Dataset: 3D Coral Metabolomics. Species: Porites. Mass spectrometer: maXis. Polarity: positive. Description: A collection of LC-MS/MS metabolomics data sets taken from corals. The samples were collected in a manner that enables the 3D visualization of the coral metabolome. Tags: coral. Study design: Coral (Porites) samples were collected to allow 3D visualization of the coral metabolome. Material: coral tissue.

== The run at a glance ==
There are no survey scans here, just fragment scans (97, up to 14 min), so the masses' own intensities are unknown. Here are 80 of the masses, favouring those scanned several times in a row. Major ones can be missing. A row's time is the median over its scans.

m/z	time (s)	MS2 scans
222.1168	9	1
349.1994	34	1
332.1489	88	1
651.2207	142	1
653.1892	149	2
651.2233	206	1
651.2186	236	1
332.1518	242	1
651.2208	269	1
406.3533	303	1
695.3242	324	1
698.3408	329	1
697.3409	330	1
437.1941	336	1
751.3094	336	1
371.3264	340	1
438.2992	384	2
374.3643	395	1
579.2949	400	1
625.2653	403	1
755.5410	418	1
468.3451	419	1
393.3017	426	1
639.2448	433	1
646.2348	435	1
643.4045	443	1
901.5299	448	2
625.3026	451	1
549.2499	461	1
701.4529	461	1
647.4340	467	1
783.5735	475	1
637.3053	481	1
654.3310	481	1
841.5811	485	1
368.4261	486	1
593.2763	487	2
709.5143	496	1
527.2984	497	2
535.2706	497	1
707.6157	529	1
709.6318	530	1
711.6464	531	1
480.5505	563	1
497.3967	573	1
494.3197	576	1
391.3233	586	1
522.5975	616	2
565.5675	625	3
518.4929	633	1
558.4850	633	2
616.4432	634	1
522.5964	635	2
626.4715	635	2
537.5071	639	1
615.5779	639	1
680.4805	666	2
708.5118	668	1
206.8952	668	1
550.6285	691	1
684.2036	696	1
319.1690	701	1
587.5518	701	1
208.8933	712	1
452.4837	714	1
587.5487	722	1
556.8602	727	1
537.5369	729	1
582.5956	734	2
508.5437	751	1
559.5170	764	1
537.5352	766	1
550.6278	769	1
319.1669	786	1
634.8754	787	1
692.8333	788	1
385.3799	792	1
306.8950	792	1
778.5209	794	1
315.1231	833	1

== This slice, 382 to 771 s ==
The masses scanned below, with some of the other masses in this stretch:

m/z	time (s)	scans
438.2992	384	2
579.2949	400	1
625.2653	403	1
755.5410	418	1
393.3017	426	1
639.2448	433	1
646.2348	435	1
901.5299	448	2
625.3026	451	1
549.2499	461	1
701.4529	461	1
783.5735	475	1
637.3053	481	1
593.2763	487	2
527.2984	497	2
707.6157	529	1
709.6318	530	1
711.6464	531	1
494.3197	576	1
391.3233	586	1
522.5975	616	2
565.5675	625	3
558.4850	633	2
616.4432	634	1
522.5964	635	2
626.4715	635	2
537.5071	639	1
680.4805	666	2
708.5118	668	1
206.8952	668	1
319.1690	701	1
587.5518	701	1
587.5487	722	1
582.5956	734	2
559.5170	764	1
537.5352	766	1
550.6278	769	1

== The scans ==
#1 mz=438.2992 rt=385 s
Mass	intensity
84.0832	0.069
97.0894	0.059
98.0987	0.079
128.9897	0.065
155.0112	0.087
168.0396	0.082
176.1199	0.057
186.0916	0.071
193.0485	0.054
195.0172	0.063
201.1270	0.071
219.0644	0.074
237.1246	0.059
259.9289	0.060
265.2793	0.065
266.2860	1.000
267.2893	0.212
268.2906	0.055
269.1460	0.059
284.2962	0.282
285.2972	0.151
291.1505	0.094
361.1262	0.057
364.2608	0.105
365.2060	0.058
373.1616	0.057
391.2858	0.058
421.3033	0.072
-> A weak lead: LPE O-16:1, C21H44NO6P, [M+H]+.
Assigned peaks:
  155.0112 = C3H8O5P+
  186.0916 = C12H12NO+
  201.1270 = C14H17O+
  237.1246 = C10H22O4P+
  266.2860 = C18H36N+ (C3H9O6P lost)
  284.2962 = C18H38NO+ (C3H7O5P lost)
  364.2608 = C18H39NO4P+ (C3H6O2 lost)
  365.2060 = C17H34O6P+ (C4H11N lost)

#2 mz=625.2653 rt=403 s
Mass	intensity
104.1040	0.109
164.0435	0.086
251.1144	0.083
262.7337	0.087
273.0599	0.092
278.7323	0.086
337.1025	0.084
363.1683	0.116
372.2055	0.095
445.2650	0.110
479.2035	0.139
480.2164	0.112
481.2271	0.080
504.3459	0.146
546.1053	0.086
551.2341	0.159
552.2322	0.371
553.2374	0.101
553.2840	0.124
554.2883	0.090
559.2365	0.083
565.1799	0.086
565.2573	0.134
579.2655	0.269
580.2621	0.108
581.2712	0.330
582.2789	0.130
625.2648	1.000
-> Tentative composition C35H37N4O7+.
Assigned peaks:
  273.0599 = C12H9N4O4+
  372.2055 = C24H26N3O+
  445.2650 = C32H33N2+ (C3H4N2O7 lost)
  479.2035 = C28H31O7+ (C7H6N4 lost)
  553.2840 = C33H37N4O4+ (C2O3 lost)
  559.2365 = C34H31N4O4+
  581.2712 = C34H37N4O5+ (CO2 lost)
  625.2648 = C35H37N4O7+ (precursor)

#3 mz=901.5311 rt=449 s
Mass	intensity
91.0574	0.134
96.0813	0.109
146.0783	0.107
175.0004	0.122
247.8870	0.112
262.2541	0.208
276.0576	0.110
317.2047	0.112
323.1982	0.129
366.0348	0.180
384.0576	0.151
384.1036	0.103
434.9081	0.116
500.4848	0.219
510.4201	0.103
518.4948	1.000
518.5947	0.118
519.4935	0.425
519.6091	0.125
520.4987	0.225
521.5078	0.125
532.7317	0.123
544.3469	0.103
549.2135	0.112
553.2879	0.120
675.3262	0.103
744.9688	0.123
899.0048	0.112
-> Low-mass fragments fit 96.0813 C6H10N+. No confident formula. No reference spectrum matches.

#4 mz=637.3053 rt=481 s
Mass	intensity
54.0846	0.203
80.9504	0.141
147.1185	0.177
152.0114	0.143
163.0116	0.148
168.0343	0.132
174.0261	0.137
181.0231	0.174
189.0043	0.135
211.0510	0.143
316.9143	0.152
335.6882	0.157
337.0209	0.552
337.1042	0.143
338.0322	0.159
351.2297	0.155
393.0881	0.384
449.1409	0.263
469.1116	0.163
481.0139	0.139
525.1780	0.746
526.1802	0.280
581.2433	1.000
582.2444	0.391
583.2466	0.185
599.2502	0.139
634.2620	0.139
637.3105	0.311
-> Losses from the precursor: C4H8 to 581.2433. No confident formula. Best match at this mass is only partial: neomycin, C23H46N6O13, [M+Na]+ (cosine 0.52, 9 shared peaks).

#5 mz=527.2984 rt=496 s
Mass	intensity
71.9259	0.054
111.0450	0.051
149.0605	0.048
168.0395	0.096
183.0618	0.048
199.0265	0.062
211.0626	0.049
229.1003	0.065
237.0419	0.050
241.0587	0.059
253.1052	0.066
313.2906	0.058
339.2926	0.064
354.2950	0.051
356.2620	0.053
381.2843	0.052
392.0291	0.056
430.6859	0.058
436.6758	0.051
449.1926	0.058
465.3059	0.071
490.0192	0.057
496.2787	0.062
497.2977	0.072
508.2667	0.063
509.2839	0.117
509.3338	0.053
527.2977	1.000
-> Tentative composition C29H44NaO7+.

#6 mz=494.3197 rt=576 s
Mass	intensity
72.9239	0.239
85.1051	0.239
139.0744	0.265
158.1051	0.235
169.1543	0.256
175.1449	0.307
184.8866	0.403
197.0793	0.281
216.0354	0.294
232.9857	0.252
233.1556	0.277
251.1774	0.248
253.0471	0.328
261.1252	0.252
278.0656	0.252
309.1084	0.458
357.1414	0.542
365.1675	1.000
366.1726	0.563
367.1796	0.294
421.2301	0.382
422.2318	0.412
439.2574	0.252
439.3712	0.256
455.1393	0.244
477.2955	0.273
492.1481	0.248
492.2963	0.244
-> Losses from the precursor: NH3 to 477.2955. No confident formula. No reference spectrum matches.

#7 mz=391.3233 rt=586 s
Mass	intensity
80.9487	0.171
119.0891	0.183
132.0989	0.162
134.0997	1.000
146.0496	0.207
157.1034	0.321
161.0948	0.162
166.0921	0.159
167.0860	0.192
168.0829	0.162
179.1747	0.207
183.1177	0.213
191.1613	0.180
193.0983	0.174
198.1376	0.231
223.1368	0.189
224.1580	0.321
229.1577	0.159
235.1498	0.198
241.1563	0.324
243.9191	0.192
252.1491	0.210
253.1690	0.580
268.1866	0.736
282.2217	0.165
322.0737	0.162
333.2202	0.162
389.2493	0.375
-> No confident formula. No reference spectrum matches.

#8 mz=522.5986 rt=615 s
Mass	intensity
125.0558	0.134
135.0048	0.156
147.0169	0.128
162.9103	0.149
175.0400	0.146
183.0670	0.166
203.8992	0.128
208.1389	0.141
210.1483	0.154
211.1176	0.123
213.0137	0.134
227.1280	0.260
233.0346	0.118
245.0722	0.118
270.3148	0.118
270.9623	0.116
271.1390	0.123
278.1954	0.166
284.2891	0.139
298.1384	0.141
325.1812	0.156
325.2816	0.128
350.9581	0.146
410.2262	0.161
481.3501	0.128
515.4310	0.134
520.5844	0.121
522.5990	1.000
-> Tentative composition C36H76N+. A better scan would help confirm this. Some main peaks are unassigned, so the spectrum may be mixed.

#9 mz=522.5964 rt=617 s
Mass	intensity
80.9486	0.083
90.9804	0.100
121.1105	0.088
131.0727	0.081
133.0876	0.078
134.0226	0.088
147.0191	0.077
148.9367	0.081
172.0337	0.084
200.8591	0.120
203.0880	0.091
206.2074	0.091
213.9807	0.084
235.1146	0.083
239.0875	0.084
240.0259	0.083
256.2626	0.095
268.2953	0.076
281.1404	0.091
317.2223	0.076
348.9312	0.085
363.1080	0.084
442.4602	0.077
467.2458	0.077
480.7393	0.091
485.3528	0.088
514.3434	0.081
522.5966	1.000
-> Tentative composition C36H76N+.

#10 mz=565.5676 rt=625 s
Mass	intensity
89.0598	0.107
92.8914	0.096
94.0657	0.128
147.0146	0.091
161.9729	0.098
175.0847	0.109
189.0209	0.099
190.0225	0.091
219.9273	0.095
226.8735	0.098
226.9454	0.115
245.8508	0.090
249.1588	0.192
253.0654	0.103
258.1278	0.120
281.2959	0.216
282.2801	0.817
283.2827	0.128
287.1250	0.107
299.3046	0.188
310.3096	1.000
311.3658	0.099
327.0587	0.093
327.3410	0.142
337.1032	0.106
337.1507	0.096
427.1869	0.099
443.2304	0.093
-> Tentative composition C36H73N2O2+.
Candidates for C36H72N2O2 [M+H]+, with the chance of each:
  N-[2-(hexadecanoylamino)ethyl]octadecanamide, CCCCCCCCCCCCCCCCCC(=O)NCCNC(=O)CCCCCCCCCCCCCCC 37%
  N-[4-(hexadecanoylamino)butyl]hexadecanamide, CCCCCCCCCCCCCCCC(=O)NCCCCNC(=O)CCCCCCCCCCCCCCC 3%
  something else 60%
Assigned peaks:
  94.0657 = C6H8N+
  281.2959 = C18H37N2+
  282.2801 = C18H36NO+
  299.3046 = C18H39N2O+
  310.3096 = C20H40NO+
  311.3658 = C22H47+

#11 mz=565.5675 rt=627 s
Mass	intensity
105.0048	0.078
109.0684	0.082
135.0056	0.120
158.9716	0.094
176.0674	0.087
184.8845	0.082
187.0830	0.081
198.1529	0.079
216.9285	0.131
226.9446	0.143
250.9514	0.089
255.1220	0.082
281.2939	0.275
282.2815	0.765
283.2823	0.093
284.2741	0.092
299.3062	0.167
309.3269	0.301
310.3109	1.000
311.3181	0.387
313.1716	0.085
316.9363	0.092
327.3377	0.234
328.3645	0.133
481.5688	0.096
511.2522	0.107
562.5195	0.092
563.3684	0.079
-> Tentative composition C36H73N2O2+.
Candidates for C36H72N2O2 [M+H]+, with the chance of each:
  N-[2-(hexadecanoylamino)ethyl]octadecanamide, CCCCCCCCCCCCCCCCCC(=O)NCCNC(=O)CCCCCCCCCCCCCCC 20%
  N-[4-(hexadecanoylamino)butyl]hexadecanamide, CCCCCCCCCCCCCCCC(=O)NCCCCNC(=O)CCCCCCCCCCCCCCC 10%
  something else 70%
Assigned peaks:
  281.2939 = C18H37N2+
  282.2815 = C18H36NO+
  299.3062 = C18H39N2O+
  309.3269 = C20H41N2+
  310.3109 = C20H40NO+
  327.3377 = C20H43N2O+

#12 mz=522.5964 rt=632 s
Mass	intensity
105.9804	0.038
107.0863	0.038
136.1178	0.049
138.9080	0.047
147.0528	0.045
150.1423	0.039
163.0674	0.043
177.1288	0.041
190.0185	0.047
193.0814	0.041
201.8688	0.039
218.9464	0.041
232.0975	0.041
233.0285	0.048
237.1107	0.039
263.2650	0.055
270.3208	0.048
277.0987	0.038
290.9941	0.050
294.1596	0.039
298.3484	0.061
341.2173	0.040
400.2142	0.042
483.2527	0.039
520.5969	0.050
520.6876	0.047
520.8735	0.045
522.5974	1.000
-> Tentative composition C36H76N+.

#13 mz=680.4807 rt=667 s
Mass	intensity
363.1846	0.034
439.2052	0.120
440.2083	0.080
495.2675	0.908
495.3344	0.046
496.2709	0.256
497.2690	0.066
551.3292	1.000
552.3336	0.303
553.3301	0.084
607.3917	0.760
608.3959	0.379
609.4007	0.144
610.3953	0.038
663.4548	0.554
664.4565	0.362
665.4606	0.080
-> Likely Tris(2,4-di-tert-butylphenyl)phosphate, CC(C)(C)c1ccc(OP(=O)(Oc2ccc(C(C)(C)C)cc2C(C)(C)C)Oc2ccc(C(C)(C)C)cc2C(C)(C)C)c(C(C)(C)C)c1 (C42H63O4P, [M+NH4]+). Class: Organic phosphoric acids and derivatives.
Candidates for C42H63O4P [M+NH4]+, with the chance of each:
  Tris(2,4-di-tert-butylphenyl)phosphate, CC(C)(C)c1ccc(OP(=O)(Oc2ccc(C(C)(C)C)cc2C(C)(C)C)Oc2ccc(C(C)(C)C)cc2C(C)(C)C)c(C(C)(C)C)c1 83%
  something else 17%
Assigned peaks:
  439.2052 = C26H32O4P+
  495.2675 = C30H40O4P+ (C12H27N lost)
  551.3292 = C34H48O4P+ (C8H19N lost)
  607.3917 = C38H56O4P+ (C4H11N lost)
  663.4548 = C42H64O4P+ (NH3 lost)

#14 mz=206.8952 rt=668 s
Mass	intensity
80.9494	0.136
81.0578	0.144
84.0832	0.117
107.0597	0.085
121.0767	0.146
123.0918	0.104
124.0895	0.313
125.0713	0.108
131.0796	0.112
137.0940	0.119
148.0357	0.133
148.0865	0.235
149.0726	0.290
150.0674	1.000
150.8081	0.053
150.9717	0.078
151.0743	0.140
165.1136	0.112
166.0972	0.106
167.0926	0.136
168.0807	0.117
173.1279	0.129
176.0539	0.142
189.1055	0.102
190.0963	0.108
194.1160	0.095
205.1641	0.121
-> Tentative composition C5HBrKN2+. Some main peaks are unassigned, so the spectrum may be mixed.

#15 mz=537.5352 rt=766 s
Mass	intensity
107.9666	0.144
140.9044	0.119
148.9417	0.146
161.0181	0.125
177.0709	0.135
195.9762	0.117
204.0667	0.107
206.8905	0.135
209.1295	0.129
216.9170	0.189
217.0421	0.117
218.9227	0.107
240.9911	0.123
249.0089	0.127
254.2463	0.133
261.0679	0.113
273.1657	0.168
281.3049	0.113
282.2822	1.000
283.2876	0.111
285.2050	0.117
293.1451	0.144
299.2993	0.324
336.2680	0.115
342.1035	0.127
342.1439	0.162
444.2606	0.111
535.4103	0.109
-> Tentative composition C34H69N2O2+. Some main peaks are unassigned, so the spectrum may be mixed.

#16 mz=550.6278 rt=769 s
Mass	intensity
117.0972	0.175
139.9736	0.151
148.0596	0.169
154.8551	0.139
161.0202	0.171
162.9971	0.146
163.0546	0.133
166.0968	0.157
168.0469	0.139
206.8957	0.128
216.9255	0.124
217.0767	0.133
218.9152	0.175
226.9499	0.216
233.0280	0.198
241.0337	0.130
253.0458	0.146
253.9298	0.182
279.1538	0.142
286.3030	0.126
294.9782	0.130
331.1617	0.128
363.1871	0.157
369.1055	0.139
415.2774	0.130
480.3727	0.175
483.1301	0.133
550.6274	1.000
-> Tentative composition C38H80N+. Some main peaks are unassigned, so the spectrum may be mixed.

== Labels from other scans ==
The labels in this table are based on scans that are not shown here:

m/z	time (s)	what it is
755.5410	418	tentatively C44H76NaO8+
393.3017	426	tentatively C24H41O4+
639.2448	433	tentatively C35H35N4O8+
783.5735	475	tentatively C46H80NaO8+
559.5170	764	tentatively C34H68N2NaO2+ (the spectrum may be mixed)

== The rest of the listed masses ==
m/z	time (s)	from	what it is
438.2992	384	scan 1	tentatively LPE O-16:1, C21H44NO6P [M+H]+
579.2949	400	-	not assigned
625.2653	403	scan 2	tentatively C35H37N4O7+
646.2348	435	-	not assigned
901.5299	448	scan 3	not assigned
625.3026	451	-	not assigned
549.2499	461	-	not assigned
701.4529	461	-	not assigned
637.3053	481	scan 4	not assigned
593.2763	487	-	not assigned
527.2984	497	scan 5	tentatively C29H44NaO7+
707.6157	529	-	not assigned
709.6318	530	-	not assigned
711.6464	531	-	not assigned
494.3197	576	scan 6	not assigned
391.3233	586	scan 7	not assigned
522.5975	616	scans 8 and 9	tentatively C36H76N+ (the spectrum may be mixed)
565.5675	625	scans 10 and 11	tentatively C36H73N2O2+
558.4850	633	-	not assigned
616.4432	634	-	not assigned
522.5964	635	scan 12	tentatively C36H76N+
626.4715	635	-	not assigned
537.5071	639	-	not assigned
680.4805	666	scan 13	likely Tris(2,4-di-tert-butylphenyl)phosphate, C42H63O4P [M+NH4]+, usually a lab contaminant
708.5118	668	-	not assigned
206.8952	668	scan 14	tentatively C5HBrKN2+ (the spectrum may be mixed)
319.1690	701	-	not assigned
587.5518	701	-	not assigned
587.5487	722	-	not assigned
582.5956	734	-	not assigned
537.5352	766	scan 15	tentatively C34H69N2O2+ (the spectrum may be mixed)
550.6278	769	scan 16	tentatively C38H80N+ (the spectrum may be mixed)